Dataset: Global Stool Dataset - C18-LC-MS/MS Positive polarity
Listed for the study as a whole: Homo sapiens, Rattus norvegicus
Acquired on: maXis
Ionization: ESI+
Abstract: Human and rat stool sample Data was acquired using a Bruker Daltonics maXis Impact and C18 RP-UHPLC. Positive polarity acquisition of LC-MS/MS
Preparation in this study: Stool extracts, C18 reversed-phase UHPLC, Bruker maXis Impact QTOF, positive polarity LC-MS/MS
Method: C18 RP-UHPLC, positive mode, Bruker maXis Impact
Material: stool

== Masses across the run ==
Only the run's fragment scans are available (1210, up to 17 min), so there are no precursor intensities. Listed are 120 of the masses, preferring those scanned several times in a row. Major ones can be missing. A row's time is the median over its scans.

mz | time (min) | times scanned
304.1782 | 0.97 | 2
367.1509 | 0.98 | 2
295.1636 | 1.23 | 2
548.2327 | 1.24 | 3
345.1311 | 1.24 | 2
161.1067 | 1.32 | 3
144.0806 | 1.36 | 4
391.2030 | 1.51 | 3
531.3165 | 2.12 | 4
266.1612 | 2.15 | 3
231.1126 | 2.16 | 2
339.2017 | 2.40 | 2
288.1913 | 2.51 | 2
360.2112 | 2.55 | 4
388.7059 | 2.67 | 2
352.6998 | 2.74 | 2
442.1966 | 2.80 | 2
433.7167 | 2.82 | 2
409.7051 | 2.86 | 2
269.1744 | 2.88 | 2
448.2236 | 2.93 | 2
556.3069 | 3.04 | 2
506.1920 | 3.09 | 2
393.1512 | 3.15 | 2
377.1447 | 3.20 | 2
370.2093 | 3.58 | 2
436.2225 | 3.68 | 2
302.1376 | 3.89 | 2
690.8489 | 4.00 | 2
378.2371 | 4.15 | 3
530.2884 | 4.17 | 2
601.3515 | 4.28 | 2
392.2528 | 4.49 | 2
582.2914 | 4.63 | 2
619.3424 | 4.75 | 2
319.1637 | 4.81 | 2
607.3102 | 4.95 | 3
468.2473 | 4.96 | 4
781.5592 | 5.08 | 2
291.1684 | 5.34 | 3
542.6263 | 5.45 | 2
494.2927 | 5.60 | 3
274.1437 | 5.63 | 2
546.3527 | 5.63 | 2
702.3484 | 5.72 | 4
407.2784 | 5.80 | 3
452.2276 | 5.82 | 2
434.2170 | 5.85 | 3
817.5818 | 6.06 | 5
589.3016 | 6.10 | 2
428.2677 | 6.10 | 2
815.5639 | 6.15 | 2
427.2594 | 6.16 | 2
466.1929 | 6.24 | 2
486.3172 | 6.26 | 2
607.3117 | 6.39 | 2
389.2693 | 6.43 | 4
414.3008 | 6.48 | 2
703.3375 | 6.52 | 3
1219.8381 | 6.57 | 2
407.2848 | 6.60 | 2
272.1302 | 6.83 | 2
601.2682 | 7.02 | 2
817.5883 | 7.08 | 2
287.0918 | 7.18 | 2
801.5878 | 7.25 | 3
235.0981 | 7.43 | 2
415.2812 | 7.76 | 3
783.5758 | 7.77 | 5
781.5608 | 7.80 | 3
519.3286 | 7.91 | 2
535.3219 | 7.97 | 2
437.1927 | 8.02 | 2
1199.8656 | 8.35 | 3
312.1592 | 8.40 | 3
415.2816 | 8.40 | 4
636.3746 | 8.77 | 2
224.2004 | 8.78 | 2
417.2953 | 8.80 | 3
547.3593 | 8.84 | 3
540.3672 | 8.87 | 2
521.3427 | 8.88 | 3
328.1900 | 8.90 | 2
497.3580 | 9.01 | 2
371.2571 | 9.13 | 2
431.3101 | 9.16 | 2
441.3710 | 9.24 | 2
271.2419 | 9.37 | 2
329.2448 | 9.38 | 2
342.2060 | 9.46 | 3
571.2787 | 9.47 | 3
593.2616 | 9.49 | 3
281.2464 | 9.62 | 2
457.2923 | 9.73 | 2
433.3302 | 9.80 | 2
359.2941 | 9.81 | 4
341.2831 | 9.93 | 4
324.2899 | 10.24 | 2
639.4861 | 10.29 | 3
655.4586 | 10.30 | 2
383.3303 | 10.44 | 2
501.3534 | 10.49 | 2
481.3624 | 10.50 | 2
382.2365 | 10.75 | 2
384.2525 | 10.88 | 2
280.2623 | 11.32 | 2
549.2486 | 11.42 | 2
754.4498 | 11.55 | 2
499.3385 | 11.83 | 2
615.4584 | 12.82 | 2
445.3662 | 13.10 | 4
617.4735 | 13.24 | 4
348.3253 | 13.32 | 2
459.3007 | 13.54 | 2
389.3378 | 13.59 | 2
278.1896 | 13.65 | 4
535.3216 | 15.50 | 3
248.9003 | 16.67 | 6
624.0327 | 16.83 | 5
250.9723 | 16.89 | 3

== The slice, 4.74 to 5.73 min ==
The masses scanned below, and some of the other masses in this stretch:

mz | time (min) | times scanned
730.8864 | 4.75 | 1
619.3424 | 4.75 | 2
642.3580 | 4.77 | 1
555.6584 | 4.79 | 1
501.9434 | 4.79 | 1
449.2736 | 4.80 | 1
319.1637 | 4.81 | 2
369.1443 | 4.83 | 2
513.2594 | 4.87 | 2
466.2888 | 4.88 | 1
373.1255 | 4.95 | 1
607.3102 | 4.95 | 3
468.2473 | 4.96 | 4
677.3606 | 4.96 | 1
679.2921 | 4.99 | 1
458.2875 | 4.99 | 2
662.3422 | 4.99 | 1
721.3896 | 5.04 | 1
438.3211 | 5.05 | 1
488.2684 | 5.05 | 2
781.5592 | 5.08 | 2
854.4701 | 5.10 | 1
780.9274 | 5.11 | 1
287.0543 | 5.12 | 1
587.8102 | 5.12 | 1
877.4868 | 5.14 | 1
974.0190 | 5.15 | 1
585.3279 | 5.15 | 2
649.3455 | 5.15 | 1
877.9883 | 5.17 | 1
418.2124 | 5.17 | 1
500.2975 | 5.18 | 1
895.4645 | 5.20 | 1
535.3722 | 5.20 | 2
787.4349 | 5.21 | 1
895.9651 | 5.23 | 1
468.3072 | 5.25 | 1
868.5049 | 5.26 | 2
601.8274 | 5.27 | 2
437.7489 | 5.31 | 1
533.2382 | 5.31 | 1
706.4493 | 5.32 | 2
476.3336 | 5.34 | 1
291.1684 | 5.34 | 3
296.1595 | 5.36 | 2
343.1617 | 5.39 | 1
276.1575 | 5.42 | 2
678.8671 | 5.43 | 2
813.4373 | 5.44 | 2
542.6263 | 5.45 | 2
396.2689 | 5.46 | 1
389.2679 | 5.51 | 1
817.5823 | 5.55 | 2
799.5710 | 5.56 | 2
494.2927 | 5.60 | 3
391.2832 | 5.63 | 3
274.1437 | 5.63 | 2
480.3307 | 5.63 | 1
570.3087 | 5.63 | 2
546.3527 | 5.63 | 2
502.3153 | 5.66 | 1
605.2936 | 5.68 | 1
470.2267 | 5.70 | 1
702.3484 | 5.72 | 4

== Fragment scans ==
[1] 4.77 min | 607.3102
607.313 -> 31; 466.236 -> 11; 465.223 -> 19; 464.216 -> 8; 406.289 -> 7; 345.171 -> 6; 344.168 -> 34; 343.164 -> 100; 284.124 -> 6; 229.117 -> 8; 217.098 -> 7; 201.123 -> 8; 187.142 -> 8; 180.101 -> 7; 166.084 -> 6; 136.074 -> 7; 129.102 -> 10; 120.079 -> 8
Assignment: Tentative composition C33H43N4O7+. A better scan would help confirm this. Confidence 0.80.

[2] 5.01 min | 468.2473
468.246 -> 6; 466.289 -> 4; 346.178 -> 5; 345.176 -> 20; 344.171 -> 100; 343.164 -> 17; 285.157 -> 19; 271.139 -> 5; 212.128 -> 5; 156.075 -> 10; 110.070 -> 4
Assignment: Formula candidates: C26H34N3O5+ 0.20.

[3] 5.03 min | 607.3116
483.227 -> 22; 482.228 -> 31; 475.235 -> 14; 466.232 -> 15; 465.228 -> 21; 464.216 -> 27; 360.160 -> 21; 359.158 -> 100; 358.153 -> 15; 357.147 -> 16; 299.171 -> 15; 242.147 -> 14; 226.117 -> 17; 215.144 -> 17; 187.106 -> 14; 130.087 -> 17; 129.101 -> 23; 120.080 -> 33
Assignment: Ion C33H43N4O7+, likely [M+H]+ of C33H42N4O7; structure open. Confidence 0.86. Likely class: Tetrapyrroles and derivatives. A better scan would help confirm this.

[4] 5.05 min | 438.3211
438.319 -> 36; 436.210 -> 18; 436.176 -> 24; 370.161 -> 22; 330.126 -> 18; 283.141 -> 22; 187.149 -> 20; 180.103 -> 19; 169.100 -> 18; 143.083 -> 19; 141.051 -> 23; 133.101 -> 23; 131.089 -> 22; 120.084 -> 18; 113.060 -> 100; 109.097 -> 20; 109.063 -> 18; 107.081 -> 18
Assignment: Assigned ions: 187.149 C14H19+, 133.101 C10H13+, 113.060 C6H9O2+. Tentative composition C25H44NO5+. Some main peaks are unassigned, so the spectrum may be mixed.

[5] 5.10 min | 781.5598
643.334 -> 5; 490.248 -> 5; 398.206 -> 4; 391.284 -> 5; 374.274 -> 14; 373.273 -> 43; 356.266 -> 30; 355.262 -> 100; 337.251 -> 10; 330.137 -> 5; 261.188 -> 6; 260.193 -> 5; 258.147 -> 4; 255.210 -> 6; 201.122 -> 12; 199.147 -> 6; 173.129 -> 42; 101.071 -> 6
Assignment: Peaks explained: 373.273 C24H37O3+, 355.262 C24H35O2+, 337.251 C24H33O+. The ion is C48H77O8+. Confidence 0.96. Likely class: Steroids and steroid derivatives.

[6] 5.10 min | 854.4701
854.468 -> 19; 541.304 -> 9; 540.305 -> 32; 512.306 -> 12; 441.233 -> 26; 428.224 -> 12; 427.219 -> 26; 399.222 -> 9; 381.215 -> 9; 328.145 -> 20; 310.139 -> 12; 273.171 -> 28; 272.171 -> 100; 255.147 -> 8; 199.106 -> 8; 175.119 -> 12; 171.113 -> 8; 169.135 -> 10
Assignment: Fragments with one fitting formula: 169.135 C9H17N2O+.

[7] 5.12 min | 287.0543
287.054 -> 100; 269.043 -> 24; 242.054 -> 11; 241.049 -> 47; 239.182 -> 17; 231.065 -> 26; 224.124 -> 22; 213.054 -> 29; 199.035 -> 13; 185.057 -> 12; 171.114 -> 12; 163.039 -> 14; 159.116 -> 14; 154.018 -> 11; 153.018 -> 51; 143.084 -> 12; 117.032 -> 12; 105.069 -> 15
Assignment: Neutral losses: H2O to 269.043, CH2O2 to 241.049, C2H2O3 to 213.054. Assigned ions: 241.049 C14H9O4+, 231.065 C13H11O4+, 213.054 C13H9O3+, 153.018 C7H5O4+. The ion is C15H11O6+.

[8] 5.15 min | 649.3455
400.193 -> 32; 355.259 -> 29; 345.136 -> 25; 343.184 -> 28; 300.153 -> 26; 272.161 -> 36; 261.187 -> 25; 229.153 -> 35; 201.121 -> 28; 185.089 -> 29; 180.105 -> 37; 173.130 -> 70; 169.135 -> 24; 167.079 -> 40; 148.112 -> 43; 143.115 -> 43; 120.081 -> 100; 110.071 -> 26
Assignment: Fragments with one fitting formula: 169.135 C9H17N2O+, 120.081 C8H10N+. Often a marker: 120.081 (phenylalanine immonium); isomers are possible.

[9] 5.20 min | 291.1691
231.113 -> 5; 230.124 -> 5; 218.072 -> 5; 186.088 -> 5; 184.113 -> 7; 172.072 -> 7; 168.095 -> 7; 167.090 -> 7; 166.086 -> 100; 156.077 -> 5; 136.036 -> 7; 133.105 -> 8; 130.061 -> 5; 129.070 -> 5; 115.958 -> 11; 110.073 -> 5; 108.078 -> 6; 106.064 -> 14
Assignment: Ion C16H23N2O3+, likely [M+H]+ of C16H22N2O3; structure open. A better scan would help confirm this. Confidence 0.78.

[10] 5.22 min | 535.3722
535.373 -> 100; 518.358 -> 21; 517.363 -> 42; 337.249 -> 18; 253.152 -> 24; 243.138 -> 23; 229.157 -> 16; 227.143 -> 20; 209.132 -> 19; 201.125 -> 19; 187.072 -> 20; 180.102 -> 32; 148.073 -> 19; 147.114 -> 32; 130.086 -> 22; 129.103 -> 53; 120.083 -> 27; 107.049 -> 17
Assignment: Neutral losses: H2O to 517.363. Tentative composition C30H51N2O6+. Confidence 0.84. Likely class: Steroids and steroid derivatives. A better scan would help confirm this.

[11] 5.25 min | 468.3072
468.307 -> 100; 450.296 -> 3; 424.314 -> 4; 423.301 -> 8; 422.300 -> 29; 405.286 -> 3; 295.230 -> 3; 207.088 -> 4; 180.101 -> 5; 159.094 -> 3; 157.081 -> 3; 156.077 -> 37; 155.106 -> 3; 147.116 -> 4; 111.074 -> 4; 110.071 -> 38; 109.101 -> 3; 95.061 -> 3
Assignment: Peaks explained: 422.300 C23H40N3O4+, 156.077 C6H10N3O2+, 110.071 C5H8N3+. Ion C24H42N3O6+, likely [M+H]+ of C24H41N3O6; structure open. Confidence 0.92.

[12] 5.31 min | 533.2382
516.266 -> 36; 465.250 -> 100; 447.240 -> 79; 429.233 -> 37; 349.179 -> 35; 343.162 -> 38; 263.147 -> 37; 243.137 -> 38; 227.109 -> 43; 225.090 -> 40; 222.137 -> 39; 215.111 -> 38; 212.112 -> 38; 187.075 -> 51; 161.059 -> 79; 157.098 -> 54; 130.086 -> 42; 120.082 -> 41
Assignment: Assigned ions: 187.075 C12H11O2+, 161.059 C10H9O2+, 157.098 C7H13N2O2+, 130.086 C6H12NO2+, 120.082 C5H11FNO+. C32H32F3N2O2+ fits the precursor's mass; [M+H]+ of C32H31F3N2O2. Structure not assigned.

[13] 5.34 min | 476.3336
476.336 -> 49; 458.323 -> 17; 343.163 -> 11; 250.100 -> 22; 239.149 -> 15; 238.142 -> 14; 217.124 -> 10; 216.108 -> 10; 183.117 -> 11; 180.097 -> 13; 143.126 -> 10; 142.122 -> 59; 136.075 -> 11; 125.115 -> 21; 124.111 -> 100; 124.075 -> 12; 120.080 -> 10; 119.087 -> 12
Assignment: Neutral losses: H2O to 458.323. Tentative composition C28H46NO5+. A better scan would help confirm this. Confidence 0.72.

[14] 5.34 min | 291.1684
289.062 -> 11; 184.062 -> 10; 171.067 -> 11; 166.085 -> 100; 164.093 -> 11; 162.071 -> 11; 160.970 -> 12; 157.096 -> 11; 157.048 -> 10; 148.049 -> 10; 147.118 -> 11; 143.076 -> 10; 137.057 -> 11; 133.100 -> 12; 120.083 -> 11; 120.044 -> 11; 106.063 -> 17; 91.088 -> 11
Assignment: Ion C16H23N2O3+, likely [M+H]+ of C16H22N2O3; structure open. A better scan would help confirm this. Confidence 0.77.

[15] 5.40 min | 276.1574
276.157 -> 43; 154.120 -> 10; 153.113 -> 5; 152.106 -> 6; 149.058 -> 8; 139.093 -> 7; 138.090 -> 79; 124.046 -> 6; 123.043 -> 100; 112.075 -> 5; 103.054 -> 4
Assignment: Peaks explained: 138.090 C8H12NO+, 123.043 C7H7O2+. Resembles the [M+H]+ spectrum of Piperanine (O=C(C=CCCc1ccc2c(c1)OCO2)N1CCCCC1, m/z 288.1594); the precursor differs by -C. (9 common, 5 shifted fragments) Ion C16H22NO3+, neutral C16H21NO3. The scaffold is a hypothesis.

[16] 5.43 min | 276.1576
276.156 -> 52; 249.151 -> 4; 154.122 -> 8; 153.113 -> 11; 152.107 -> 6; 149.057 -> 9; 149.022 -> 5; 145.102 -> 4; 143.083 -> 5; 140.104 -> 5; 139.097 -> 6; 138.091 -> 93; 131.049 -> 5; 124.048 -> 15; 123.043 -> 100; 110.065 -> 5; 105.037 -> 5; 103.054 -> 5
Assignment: Fragments: 154.122 C9H16NO+, 152.107 C9H14NO+, 149.022 C8H5O3+, 138.091 C8H12NO+, 131.049 C9H7O+, 123.043 C7H7O2+. Ion C16H22NO3+, likely [M+H]+ of C16H21NO3; structure open. Confidence 0.95.
Ranked candidates for C16H21NO3 [M+H]+: 0.19 O=C(C=CCCc1ccc(O)c(O)c1)N1CCCCC1 (in silico) | 0.81 none of these

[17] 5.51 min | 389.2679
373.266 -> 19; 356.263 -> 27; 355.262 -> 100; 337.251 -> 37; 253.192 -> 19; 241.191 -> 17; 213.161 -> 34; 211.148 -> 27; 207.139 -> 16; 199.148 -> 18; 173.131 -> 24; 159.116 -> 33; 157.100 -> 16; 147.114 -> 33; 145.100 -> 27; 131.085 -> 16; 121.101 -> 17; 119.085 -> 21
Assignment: Assigned ions: 213.161 C16H21+, 211.148 C16H19+, 173.131 C13H17+, 159.116 C12H15+, 145.100 C11H13+, 119.085 C9H11+. The ion is C24H37O4+. Confidence 1.00. Likely class: Steroids and steroid derivatives.

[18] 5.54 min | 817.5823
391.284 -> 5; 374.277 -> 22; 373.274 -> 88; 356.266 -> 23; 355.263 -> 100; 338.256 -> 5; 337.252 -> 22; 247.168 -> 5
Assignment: Fragment formulas: 373.274 C24H37O3+, 355.263 C24H35O2+, 337.252 C24H33O+, 247.168 C16H23O2+. The ion is C48H81O10+. Confidence 1.00. Likely class: Steroids and steroid derivatives.

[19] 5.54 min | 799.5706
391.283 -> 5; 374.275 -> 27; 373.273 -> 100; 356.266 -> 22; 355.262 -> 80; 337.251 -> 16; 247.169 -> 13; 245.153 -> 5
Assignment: Tentative composition C48H79O9+. Another ion of the same compound would help confirm this. Confidence 0.71.

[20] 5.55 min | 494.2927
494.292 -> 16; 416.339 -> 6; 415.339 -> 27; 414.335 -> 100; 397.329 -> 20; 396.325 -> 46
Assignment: Neutral losses: SO3 to 414.335. Fragments: 414.335 C27H44NO2+, 396.325 C27H42NO+. Ion C27H44NO5S+, likely [M+H]+ of C27H43NO5S; structure open. Confidence 0.80.

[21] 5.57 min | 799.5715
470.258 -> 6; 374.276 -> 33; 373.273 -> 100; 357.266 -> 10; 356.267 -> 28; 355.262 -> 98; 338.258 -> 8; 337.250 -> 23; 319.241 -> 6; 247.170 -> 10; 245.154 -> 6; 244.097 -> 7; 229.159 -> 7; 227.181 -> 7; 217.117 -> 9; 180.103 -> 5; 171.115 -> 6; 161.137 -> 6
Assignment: Tentative composition C48H79O9+. Another ion of the same compound would help confirm this. Confidence 0.77.

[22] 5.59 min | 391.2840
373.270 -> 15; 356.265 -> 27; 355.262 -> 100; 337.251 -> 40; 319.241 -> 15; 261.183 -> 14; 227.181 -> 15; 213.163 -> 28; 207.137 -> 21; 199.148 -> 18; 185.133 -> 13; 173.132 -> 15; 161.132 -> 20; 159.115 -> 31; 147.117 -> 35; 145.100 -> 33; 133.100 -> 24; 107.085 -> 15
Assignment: Assigned ions: 355.262 C24H35O2+, 337.251 C24H33O+. C24H40O5, seen as [M+H-H2O]+. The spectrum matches cholic acid, CC(CCC(=O)O)C1CCC2C3C(O)CC4CC(O)CCC4(C)C3CC(O)C12C (MSI level 2). Alternative with the same formula: 3a,4b,7a-trihydroxy-5b-cholanoic acid (CC(CCC(=O)O)C1CCC2C3C(O)CC4C(O)C(O)CCC4(C)C3CCC12C). Compound class: Lipids and lipid-like molecules / Steroids and steroid derivatives.

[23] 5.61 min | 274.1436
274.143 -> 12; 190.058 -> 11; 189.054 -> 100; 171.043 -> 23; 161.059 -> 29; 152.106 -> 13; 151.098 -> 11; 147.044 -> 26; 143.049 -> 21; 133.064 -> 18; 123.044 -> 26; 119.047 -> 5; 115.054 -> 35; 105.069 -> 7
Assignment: Fragments: 189.054 C11H9O3+, 171.043 C11H7O2+, 161.059 C10H9O2+, 147.044 C9H7O2+, 123.044 C7H7O2+, 115.054 C9H7+. The ion is C16H20NO3+. Confidence 1.00.

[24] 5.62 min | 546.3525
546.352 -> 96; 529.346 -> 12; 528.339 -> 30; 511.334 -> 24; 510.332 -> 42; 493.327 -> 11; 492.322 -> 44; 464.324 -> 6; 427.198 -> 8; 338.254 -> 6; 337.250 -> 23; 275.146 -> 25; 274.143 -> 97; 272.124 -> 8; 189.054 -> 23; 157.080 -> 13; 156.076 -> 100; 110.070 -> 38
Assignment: Losses: H2O (water) to 528.339, H4O2 (two waters) to 510.332. Marker ions: 110.070 histidine immonium. [M+H]+ of C30H47N3O6. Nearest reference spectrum His-CA, CC(CCC(=O)NC(Cc1c[nH]cn1)C(=O)O)C1CCC2C3C(O)CC4CC(O)CCC4(C)C3CC(O)C12C; the fit is partial, so an isomer is as likely.

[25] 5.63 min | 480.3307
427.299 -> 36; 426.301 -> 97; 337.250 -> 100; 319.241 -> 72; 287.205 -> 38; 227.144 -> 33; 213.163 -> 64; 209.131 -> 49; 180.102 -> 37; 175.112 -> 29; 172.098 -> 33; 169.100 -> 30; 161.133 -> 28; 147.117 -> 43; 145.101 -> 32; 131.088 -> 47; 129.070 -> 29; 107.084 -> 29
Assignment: Neutral losses: 3 H2O to 426.301. Fragment formulas: 426.301 C27H40NO3+, 337.250 C24H33O+. Likely Ala-CA, CC(NC(=O)CCC(C)C1CCC2C3C(O)CC4CC(O)CCC4(C)C3CC(O)C12C)C(=O)O or a close isomer (C27H45NO6, [M+H]+). Confidence 0.78. Likely class: Steroids and steroid derivatives.
Ranked candidates for C27H45NO6 [M+H]+: 0.14 Ala-CA, CC(NC(=O)CCC(C)C1CCC2C3C(O)CC4CC(O)CCC4(C)C3CC(O)C12C)C(=O)O | 0.07 Cholylsarcosine, CC(CCC(=O)N(C)CC(=O)O)C1CCC2C3C(O)CC4CC(O)CCC4(C)C3CC(O)C12C | 0.06 CC(NC(=O)CCC(C)C1C(O)CC2C3C(O)CC4CC(O)CCC4(C)C3CCC21C)C(=O)O (in silico) | 0.04 CC(CCC(=O)NCCC(=O)O)C1CCC2C3C(O)CC4CC(O)CCC4(C)C3CC(O)C12C | 0.69 none of these

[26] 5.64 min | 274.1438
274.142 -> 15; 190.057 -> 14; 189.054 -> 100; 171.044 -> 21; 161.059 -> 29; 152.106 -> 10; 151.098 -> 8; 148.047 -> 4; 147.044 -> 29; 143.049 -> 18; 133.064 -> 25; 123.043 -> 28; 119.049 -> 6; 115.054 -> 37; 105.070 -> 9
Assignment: Fragment formulas: 189.054 C11H9O3+, 161.059 C10H9O2+, 147.044 C9H7O2+, 115.054 C9H7+. The ion is C16H20NO3+. Confidence 1.00.

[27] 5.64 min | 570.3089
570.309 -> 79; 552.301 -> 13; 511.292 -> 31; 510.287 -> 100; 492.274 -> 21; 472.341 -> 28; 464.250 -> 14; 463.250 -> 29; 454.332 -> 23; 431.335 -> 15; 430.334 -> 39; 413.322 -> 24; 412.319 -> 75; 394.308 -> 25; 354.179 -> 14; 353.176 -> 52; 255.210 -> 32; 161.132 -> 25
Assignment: Neutral losses: H2O to 552.301, C2H4O2 to 510.287. Assigned ions: 510.287 C27H44NO6S+, 353.176 C19H29O4S+, 255.210 C19H27+. Ion C29H48NO8S+, likely [M+H]+ of C29H47NO8S; structure open. Confidence 0.89. Likely class: Steroids and steroid derivatives.

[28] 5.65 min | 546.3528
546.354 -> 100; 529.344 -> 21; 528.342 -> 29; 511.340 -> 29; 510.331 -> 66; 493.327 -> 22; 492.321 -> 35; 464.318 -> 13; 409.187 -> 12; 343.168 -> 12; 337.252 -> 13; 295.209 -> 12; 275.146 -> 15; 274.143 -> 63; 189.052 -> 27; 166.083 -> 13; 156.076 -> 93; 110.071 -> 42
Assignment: Neutral losses: H2O to 528.342, 2 H2O to 510.331, 3 H2O to 492.321. Assigned product ions: 528.342 C30H46N3O5+, 510.331 C30H44N3O4+, 492.321 C30H42N3O3+, 274.143 C16H20NO3+, 156.076 C6H10N3O2+, 110.071 C5H8N3+. Likely His-CA, CC(CCC(=O)NC(Cc1cnc[nH]1)C(=O)O)C1CCC2C3C(O)CC4CC(O)CCC4(C)C3CC(O)C12C or a close isomer (C30H47N3O6, [M+H]+). Confidence 0.84. Likely class: Steroids and steroid derivatives.
Ranked candidates for C30H47N3O6 [M+H]+: 0.26 His-CA, CC(CCC(=O)NC(Cc1cnc[nH]1)C(=O)O)C1CCC2C3C(O)CC4CC(O)CCC4(C)C3CC(O)C12C | 0.06 CC(CCC(=O)c1ncc(CC(N)C(=O)O)[nH]1)C1CCC2C3C(O)CC4CC(O)CCC4(C)C3CC(O)C12C | 0.68 none of these

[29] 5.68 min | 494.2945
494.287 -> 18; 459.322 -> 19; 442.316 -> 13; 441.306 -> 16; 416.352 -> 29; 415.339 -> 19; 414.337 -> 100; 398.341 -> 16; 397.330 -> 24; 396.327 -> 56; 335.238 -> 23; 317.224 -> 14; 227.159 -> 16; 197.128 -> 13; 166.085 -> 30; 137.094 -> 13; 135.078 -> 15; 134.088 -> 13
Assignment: Neutral losses: SO3 to 414.337. Ion C27H44NO5S+, likely [M+H]+ of C27H43NO5S; structure open. A better scan would help confirm this. Confidence 0.76.

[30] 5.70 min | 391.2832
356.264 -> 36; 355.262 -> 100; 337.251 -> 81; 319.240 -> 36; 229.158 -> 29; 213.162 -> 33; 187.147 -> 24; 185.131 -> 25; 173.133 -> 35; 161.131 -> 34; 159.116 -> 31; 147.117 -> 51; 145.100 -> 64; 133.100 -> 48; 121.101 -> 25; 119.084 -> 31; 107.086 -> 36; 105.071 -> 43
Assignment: Assigned ions: 355.262 C24H35O2+, 337.251 C24H33O+, 147.117 C11H15+, 145.100 C11H13+. The ion is C24H39O4+. Confidence 1.00. Likely class: Steroids and steroid derivatives.

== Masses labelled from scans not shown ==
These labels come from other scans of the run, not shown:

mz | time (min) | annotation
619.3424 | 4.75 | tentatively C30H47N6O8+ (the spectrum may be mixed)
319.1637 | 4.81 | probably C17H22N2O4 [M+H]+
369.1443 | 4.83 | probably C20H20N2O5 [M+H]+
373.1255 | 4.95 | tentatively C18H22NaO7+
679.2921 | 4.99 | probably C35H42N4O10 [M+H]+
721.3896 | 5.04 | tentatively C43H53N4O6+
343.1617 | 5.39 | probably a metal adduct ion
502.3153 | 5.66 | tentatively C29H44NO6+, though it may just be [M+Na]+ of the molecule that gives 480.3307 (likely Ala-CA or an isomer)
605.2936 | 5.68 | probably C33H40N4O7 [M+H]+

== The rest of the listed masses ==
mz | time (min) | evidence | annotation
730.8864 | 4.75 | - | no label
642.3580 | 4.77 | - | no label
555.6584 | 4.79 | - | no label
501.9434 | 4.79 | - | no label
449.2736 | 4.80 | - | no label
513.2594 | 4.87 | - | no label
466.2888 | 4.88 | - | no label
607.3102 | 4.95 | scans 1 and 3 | probably C33H42N4O7 [M+H]+
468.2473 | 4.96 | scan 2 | no label
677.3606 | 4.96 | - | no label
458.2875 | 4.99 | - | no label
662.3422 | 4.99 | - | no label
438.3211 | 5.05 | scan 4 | tentatively C25H44NO5+ (the spectrum may be mixed)
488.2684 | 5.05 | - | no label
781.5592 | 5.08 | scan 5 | C48H77O8+
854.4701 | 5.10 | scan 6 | no label
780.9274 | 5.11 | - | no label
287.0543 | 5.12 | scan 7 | probably C15H11O6+
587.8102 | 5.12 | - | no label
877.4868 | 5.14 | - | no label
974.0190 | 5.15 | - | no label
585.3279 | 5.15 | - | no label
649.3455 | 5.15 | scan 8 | no label
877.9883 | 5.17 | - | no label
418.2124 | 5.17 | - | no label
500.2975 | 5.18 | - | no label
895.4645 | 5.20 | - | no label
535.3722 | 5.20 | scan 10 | tentatively C30H51N2O6+
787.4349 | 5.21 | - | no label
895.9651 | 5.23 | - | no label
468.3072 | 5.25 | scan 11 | probably C24H41N3O6 [M+H]+
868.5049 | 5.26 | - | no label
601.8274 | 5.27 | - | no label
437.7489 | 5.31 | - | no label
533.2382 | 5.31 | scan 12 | probably C32H31F3N2O2 [M+H]+
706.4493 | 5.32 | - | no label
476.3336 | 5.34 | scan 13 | tentatively C28H46NO5+
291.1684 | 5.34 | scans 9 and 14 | probably C16H22N2O3 [M+H]+
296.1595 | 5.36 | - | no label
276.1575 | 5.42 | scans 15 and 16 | probably C16H21NO3 [M+H]+
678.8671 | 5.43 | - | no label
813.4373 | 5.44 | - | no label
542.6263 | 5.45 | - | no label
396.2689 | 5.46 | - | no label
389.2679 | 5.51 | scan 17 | C24H37O4+
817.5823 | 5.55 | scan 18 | C48H81O10+
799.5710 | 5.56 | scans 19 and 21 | tentatively C48H79O9+
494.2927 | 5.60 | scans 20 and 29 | probably C27H43NO5S [M+H]+
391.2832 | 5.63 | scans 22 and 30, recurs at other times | putatively cholic acid or an isomer, C24H40O5 [M+H-H2O]+ (perhaps background, or a peak's tail)
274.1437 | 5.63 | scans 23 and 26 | C16H20NO3+
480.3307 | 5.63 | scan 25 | likely Ala-CA or an isomer, C27H45NO6 [M+H]+
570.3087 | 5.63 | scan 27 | probably C29H47NO8S [M+H]+
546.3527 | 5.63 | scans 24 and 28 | likely His-CA or an isomer, C30H47N3O6 [M+H]+
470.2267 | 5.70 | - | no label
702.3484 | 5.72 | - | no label